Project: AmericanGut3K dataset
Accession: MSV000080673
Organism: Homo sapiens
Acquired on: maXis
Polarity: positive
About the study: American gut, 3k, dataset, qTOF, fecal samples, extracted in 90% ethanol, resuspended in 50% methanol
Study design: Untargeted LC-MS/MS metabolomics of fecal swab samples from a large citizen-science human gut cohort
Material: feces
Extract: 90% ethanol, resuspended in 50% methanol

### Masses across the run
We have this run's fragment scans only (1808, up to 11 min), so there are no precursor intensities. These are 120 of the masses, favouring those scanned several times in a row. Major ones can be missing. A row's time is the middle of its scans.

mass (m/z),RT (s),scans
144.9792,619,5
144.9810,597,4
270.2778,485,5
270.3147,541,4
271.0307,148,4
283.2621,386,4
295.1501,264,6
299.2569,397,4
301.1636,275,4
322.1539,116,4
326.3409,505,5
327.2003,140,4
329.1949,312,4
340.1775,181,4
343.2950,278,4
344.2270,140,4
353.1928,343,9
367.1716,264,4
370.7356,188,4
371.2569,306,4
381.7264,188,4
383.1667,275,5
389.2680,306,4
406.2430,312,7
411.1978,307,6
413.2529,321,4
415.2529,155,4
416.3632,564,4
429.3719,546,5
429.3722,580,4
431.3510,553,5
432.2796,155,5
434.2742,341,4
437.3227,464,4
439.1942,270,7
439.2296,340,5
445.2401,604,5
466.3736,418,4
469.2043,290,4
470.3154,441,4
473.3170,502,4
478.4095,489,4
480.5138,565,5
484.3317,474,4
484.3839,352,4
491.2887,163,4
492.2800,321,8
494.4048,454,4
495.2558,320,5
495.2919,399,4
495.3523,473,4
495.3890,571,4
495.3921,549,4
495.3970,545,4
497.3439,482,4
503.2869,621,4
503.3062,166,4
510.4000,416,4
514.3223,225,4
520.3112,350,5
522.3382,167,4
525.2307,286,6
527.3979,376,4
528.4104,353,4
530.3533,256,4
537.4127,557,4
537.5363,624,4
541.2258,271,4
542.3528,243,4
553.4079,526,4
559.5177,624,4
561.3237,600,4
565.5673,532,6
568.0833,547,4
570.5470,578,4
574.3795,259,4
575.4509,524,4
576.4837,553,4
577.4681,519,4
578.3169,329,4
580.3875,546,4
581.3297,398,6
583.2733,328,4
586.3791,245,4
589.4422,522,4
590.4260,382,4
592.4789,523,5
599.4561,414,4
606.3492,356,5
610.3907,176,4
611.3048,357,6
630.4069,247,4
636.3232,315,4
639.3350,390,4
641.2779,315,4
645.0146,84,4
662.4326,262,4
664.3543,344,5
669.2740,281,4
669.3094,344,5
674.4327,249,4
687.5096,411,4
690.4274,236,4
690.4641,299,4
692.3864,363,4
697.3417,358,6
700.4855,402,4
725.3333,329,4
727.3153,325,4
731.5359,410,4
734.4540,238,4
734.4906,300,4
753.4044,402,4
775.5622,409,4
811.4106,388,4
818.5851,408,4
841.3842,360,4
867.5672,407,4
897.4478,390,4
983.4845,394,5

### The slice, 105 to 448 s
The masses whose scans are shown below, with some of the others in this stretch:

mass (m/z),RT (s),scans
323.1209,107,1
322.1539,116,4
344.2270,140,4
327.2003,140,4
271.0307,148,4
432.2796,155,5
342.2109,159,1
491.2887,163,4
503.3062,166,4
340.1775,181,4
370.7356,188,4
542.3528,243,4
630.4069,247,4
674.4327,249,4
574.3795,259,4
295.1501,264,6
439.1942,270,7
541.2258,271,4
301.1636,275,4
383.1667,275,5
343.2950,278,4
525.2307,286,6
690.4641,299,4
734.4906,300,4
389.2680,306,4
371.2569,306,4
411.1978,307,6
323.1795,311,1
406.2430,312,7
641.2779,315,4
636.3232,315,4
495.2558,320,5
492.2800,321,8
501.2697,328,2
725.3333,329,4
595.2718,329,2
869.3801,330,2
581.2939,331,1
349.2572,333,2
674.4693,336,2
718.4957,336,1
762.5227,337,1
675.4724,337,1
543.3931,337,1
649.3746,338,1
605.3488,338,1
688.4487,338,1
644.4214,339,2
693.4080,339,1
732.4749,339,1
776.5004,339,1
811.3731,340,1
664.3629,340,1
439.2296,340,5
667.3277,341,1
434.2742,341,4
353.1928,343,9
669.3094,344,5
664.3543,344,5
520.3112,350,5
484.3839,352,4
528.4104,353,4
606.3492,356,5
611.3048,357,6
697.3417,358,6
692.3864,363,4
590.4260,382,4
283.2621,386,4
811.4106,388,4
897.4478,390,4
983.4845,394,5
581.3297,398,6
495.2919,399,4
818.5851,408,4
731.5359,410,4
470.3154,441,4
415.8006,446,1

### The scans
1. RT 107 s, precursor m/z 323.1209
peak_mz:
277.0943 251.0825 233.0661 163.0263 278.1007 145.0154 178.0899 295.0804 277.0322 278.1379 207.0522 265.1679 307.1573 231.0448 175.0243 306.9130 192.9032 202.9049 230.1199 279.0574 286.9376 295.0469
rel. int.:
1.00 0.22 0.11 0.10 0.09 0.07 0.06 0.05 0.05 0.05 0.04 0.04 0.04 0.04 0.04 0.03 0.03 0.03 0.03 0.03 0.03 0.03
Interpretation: Ion formula probably C13H20N2NaO6+. This ion alone may not settle the call.

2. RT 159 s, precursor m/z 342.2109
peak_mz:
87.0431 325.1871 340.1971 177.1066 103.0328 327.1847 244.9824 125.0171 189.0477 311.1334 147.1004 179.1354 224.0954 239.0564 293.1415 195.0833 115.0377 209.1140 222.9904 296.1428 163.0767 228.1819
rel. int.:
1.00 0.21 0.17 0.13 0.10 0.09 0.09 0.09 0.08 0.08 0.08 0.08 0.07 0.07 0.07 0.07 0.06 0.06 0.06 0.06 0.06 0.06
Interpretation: Ion formula probably C14H32NO8+. This scan alone may not settle the call.
Ranked candidates for C14H28O8 [M+NH4]+:
formylmethyl hexaethylene glycol, O=CCOCCOCCOCCOCCOCCOCCO (0.15)
COC(=O)CCOCCOCCOCCOCCOCCO (0.05)
none of these (0.80)

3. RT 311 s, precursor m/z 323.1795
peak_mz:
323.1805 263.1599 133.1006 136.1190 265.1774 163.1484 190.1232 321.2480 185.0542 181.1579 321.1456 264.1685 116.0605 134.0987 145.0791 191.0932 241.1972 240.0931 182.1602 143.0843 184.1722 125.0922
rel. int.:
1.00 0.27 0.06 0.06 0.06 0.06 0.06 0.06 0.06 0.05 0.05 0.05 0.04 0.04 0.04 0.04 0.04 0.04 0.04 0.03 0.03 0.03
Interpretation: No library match. Formula: undetermined. Mass differences fit C2H8NO4P to 182.1602. Small ions: 163.1484 C12H19+, 133.1006 C10H13+.

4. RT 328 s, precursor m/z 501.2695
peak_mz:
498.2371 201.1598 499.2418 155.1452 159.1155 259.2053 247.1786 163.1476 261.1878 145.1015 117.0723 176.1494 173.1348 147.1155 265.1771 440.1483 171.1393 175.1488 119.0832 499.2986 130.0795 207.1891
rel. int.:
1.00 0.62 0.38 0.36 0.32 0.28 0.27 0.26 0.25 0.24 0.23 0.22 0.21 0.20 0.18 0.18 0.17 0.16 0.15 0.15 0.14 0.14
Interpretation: Ion formula probably C25H41O10+. This scan alone may not settle the call. Some main peaks are unassigned, so the spectrum may be mixed.

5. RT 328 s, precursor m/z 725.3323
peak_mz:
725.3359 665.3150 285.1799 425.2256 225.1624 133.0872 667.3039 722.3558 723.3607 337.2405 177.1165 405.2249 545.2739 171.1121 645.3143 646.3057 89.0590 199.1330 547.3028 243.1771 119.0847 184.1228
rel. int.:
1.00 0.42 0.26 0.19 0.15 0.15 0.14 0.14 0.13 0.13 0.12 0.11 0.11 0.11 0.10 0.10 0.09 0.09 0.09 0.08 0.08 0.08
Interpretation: Ion formula probably C34H54NaO15+. This scan alone may not settle the call.

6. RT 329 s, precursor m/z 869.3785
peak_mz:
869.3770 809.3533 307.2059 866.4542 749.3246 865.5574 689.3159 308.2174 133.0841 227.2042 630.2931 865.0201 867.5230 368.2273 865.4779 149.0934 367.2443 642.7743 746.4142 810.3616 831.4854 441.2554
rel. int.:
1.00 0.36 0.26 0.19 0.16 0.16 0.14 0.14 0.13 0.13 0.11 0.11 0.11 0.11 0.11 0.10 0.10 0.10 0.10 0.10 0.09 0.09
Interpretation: Ion formula probably C40H62NaO19+.

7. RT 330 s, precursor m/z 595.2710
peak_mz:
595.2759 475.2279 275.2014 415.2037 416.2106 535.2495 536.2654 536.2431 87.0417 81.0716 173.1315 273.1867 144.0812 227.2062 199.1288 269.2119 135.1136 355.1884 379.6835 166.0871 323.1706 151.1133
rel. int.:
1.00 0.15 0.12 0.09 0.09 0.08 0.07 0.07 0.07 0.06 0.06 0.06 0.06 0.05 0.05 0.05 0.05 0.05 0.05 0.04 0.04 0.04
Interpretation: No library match. Formula: undetermined. Mass differences fit C2H4O2 to 535.2495. Small ions: 173.1315 C13H17+, 144.0812 C10H10N+.

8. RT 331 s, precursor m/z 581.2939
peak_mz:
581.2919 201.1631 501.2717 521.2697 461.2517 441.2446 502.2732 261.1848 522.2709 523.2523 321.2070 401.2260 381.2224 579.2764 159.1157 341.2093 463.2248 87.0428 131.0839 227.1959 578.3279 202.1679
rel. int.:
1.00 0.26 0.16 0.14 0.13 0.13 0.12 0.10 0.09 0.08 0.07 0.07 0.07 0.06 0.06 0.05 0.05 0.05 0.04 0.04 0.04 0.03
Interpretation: Ion formula probably C30H45O11+. This scan alone may not settle the call.

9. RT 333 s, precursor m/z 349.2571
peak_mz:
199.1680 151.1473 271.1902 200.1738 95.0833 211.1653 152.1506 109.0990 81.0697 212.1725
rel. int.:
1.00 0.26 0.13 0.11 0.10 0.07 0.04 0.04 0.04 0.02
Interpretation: [M+H]+ of C18H36O6, probably 2-[2-[2-(2-hydroxyethoxy)ethoxy]ethoxy]ethyl decanoate, CCCCCCCCCC(=O)OCCOCCOCCOCCO. Likely class: Fatty Acyls.
Ranked candidates for C18H36O6 [M+H]+:
2-[2-[2-(2-hydroxyethoxy)ethoxy]ethoxy]ethyl decanoate, CCCCCCCCCC(=O)OCCOCCOCCOCCO (0.71)
none of these (0.29)

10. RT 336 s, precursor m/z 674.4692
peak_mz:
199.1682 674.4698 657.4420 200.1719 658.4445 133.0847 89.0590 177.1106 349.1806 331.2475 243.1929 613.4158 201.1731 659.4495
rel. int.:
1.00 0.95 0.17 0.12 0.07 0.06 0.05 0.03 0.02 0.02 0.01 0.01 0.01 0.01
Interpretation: [M+NH4]+ of C32H64O13, probably CCCCCCCCCC(=O)OCCOCCOCCOCCOCCOCCOCCOCCOCCOCCOCCO. Likely class: Fatty Acyls.
Ranked candidates for C32H64O13 [M+NH4]+:
CCCCCCCCCC(=O)OCCOCCOCCOCCOCCOCCOCCOCCOCCOCCOCCO (0.76)
none of these (0.24)

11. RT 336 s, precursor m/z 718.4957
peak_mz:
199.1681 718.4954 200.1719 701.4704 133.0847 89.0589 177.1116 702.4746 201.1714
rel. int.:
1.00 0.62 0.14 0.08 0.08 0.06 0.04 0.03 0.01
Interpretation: Tentatively CCCCCCCCCC(=O)OCCOCCOCCOCCOCCOCCOCCOCCOCCOCCOCCOCCO (C34H68O14, [M+NH4]+). Likely class: Fatty Acyls.
Ranked candidates for C34H68O14 [M+NH4]+:
CCCCCCCCCC(=O)OCCOCCOCCOCCOCCOCCOCCOCCOCCOCCOCCOCCO (0.63)
none of these (0.37)

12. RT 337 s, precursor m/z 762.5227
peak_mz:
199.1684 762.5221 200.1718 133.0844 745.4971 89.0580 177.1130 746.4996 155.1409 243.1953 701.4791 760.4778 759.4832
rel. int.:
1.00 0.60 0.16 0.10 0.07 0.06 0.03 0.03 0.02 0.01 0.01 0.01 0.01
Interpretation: Tentatively CCCCCCCCCC(=O)OCCOCCOCCOCCOCCOCCOCCOCCOCCOCCOCCOCCOCCO (C36H72O15, [M+NH4]+). This ion alone may not settle the call.

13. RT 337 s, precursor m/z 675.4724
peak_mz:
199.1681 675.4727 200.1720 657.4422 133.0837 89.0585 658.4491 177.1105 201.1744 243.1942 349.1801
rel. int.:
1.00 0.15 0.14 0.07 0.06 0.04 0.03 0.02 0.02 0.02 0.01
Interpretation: Tentatively CCCCCCCCCC(=O)OCCOCCOCCOCCOCCOCCOCCOCCOCCOCCOCCO (C32H64O13, [M+NH4]+). Likely class: Fatty Acyls. What was isolated is the M+1 isotope of that ion.

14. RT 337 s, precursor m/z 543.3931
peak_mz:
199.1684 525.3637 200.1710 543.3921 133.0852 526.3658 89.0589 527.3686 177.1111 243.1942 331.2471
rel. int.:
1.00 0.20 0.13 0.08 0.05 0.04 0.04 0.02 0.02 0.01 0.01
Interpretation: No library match. Ranked ion formulas (unconfirmed): C31H51N4O4+ 0.11.

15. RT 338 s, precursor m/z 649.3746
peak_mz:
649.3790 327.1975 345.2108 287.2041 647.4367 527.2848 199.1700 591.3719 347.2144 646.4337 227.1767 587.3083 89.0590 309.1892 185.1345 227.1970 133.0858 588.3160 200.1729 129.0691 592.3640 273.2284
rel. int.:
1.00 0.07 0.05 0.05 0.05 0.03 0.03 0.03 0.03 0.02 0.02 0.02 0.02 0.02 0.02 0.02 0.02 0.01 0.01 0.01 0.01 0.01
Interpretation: Ion formula probably C30H58NaO13+. This scan alone may not settle the call.

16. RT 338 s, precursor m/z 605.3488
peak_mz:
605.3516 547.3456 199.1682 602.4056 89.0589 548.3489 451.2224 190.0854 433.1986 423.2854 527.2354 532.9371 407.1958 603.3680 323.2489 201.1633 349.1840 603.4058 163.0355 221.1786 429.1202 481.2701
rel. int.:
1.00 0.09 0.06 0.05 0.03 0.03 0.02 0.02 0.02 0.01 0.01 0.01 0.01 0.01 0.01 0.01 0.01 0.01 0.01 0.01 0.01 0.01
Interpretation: Composition C28H54NaO12+; not identified further. This scan alone may not settle the call.

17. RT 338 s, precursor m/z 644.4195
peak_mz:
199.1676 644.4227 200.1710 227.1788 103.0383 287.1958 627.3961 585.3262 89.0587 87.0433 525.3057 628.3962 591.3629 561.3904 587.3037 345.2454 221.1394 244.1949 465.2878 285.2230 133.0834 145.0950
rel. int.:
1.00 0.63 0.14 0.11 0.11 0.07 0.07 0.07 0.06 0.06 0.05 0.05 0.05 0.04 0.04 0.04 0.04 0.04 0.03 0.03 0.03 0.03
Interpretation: Fragment formulas: 227.1788 C17H23+, 199.1676 C12H23O2+. [M+NH4]+ of C30H58O13, probably CCCCCCCCCC(=O)OCCOCCOCCOCCOCCOCCOCCOCCOCCOCC(=O)O. Likely class: Carboxylic acids and derivatives.
Ranked candidates for C30H58O13 [M+NH4]+:
CCCCCCCCCC(=O)OCCOCCOCCOCCOCCOCCOCCOCCOCCOCC(=O)O (0.73)
none of these (0.27)

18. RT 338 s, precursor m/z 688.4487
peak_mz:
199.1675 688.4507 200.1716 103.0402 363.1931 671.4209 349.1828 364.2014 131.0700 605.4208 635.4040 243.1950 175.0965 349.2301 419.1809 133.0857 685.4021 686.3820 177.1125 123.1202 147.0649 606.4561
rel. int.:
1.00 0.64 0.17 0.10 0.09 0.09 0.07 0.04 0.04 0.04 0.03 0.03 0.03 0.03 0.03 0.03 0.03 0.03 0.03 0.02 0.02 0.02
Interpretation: Ion formula probably C32H66NO14+. This scan alone may not settle the call.

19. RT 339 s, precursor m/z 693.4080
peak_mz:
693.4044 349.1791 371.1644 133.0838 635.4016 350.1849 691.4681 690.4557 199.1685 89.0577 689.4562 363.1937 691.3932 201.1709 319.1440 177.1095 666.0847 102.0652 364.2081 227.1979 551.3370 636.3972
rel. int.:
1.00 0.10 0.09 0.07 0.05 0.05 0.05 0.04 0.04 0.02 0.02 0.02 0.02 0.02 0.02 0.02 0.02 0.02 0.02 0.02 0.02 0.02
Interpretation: Ion formula probably C32H62NaO14+. This ion alone may not settle the call.

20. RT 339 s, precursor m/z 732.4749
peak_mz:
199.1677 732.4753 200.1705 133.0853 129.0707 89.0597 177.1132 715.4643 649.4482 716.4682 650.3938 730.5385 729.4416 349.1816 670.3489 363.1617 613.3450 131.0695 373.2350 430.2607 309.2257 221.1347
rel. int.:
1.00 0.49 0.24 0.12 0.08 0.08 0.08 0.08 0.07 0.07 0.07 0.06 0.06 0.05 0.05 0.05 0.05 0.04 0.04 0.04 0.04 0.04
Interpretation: Ion formula probably C34H70NO15+.

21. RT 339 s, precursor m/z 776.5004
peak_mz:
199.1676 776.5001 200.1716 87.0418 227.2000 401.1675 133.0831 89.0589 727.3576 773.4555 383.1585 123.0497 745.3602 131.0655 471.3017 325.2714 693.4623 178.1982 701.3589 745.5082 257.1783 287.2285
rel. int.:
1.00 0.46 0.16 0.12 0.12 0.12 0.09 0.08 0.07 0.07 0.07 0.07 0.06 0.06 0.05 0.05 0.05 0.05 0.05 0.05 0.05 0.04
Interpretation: Ion formula probably C36H74NO16+.

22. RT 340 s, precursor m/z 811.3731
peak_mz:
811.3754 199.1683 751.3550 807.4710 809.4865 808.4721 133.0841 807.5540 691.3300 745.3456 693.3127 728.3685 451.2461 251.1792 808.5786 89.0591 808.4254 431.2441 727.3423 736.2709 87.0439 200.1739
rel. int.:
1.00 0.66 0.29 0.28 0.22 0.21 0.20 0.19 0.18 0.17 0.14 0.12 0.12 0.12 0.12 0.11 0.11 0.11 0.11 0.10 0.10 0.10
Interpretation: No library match. Formula: undetermined. Small ions: 89.0591 C4H9O2+, 87.0439 C4H7O2+.

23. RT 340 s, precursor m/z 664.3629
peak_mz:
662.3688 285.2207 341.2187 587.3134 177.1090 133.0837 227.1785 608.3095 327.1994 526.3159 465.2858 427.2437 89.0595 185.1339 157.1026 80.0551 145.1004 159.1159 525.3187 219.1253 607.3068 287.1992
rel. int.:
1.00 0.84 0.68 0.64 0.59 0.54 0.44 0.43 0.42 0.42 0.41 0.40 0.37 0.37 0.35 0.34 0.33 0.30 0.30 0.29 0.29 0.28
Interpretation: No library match. Formula: undetermined. Small ions: 159.1159 C12H15+, 145.1004 C11H13+, 89.0595 C4H9O2+.

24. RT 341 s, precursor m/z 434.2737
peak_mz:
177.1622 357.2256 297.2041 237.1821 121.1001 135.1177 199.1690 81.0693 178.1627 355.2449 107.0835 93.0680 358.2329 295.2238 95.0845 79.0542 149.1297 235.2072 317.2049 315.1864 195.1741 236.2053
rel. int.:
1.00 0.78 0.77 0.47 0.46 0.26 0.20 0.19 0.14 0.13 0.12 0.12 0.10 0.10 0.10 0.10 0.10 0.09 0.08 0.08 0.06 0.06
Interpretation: Ion formula probably C21H40NO8+. This scan alone may not settle the call.

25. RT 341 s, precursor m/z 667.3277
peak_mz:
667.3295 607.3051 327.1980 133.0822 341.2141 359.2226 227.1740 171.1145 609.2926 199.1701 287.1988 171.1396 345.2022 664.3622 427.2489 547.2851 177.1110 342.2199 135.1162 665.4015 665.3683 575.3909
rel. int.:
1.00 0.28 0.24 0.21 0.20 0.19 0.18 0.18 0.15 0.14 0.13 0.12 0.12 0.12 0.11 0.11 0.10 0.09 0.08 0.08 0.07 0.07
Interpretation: Ion formula probably C32H52NaO13+. This scan alone may not settle the call.

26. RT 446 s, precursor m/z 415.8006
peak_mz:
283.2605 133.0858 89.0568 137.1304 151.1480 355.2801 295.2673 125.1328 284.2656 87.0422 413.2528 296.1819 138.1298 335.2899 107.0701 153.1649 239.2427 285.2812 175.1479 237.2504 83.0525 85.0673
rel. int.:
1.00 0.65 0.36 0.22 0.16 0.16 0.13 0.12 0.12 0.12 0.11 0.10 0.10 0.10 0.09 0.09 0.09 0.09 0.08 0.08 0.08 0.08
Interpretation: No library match. Formula: undetermined. Small ions: 151.1480 C11H19+, 125.1328 C9H17+, 107.0701 C4H11O3+.

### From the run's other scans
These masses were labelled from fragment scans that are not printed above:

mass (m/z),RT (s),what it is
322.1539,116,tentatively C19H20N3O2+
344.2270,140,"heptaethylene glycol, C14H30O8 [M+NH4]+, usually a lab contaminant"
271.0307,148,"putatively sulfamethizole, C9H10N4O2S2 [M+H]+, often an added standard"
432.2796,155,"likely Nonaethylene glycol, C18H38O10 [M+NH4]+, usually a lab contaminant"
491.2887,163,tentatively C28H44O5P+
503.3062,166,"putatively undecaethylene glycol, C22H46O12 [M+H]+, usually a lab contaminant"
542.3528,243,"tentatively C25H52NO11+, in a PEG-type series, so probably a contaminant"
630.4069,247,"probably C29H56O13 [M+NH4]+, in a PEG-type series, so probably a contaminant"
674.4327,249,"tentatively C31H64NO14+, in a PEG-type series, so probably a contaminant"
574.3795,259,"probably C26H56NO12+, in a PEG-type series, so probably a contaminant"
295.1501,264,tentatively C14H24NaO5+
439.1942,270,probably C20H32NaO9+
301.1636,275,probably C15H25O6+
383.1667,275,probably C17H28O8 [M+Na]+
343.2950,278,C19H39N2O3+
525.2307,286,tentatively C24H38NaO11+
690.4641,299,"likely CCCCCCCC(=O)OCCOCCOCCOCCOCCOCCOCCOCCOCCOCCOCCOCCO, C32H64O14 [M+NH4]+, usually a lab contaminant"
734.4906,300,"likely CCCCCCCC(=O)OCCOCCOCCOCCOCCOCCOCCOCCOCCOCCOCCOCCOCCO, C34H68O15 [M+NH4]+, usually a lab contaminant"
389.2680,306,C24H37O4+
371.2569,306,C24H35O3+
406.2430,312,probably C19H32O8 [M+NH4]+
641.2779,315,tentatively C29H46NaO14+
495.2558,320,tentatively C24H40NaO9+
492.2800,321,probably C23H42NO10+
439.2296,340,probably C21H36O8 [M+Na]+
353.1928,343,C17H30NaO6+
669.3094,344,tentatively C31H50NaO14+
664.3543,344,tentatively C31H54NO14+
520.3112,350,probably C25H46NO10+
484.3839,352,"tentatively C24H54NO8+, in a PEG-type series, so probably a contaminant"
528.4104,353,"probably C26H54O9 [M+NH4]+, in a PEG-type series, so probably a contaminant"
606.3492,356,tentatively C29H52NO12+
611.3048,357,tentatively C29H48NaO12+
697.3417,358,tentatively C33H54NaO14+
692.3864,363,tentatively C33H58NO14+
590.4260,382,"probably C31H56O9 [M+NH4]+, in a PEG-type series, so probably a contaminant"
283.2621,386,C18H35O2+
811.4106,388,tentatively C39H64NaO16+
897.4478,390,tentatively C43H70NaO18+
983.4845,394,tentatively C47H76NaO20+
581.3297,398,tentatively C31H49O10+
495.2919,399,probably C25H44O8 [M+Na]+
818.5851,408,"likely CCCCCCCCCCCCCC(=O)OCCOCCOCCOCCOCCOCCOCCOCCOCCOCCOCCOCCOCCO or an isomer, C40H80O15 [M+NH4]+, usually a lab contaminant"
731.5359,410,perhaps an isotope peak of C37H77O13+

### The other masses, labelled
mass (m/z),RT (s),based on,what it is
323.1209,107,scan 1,tentatively C13H20N2NaO6+
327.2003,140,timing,"probably [M+H]+ of the molecule that gives 344.2270 (heptaethylene glycol), usually a lab contaminant"
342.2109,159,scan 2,tentatively C14H32NO8+
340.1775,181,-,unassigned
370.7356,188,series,"likely an ethoxylated polymer, in a series with steps of C2H4O"
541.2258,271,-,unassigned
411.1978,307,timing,probably [M+Na]+ of the molecule that gives 406.2430 (C19H32O8)
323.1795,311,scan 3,unassigned
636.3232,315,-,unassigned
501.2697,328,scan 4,tentatively C25H41O10+ (the spectrum may be mixed)
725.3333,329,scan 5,tentatively C34H54NaO15+
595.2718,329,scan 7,unassigned
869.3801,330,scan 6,tentatively C40H62NaO19+
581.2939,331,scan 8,tentatively C30H45O11+
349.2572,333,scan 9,"likely 2-[2-[2-(2-hydroxyethoxy)ethoxy]ethoxy]ethyl decanoate, C18H36O6 [M+H]+, usually a lab contaminant"
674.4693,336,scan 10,"likely CCCCCCCCCC(=O)OCCOCCOCCOCCOCCOCCOCCOCCOCCOCCOCCO, C32H64O13 [M+NH4]+, usually a lab contaminant"
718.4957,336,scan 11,"tentatively CCCCCCCCCC(=O)OCCOCCOCCOCCOCCOCCOCCOCCOCCOCCOCCOCCO, C34H68O14 [M+NH4]+, usually a lab contaminant"
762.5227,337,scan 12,"tentatively CCCCCCCCCC(=O)OCCOCCOCCOCCOCCOCCOCCOCCOCCOCCOCCOCCOCCO, C36H72O15 [M+NH4]+, usually a lab contaminant"
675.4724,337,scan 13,perhaps an isotope peak of C32H68NO13+
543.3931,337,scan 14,unassigned
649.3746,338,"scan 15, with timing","probably [M+Na]+ of the molecule that gives 644.4214 (C30H58O13), usually a lab contaminant"
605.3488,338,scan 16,probably C28H54NaO12+
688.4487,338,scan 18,tentatively C32H66NO14+
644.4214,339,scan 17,"likely CCCCCCCCCC(=O)OCCOCCOCCOCCOCCOCCOCCOCCOCCOCC(=O)O, C30H58O13 [M+NH4]+, usually a lab contaminant"
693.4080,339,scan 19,tentatively C32H62NaO14+
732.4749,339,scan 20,tentatively C34H70NO15+
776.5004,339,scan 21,tentatively C36H74NO16+
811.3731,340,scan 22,unassigned
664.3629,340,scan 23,unassigned
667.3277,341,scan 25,tentatively C32H52NaO13+
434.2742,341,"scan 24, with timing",probably [M+NH4]+ of the molecule that gives 439.2296 (C21H36O8)
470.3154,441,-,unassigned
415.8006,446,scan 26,unassigned

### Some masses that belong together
- At 140 s, 2 masses probably come from one molecule, heptaethylene glycol (C14H30O8), usually a lab contaminant: 344.2270 [M+NH4]+ and 327.2003 [M+H]+.
- At 312 s, 2 masses probably come from one molecule, C19H32O8: 406.2430 [M+NH4]+ and 411.1978 [M+Na]+.
- At 339 s, 2 masses probably come from one molecule, likely CCCCCCCCCC(=O)OCCOCCOCCOCCOCCOCCOCCOCCOCCOCC(=O)O (C30H58O13), usually a lab contaminant: 644.4214 [M+NH4]+ and 649.3746 [M+Na]+.
- At 340 s, 2 masses probably come from one molecule, C21H36O8: 439.2296 [M+Na]+ and 434.2742 [M+NH4]+.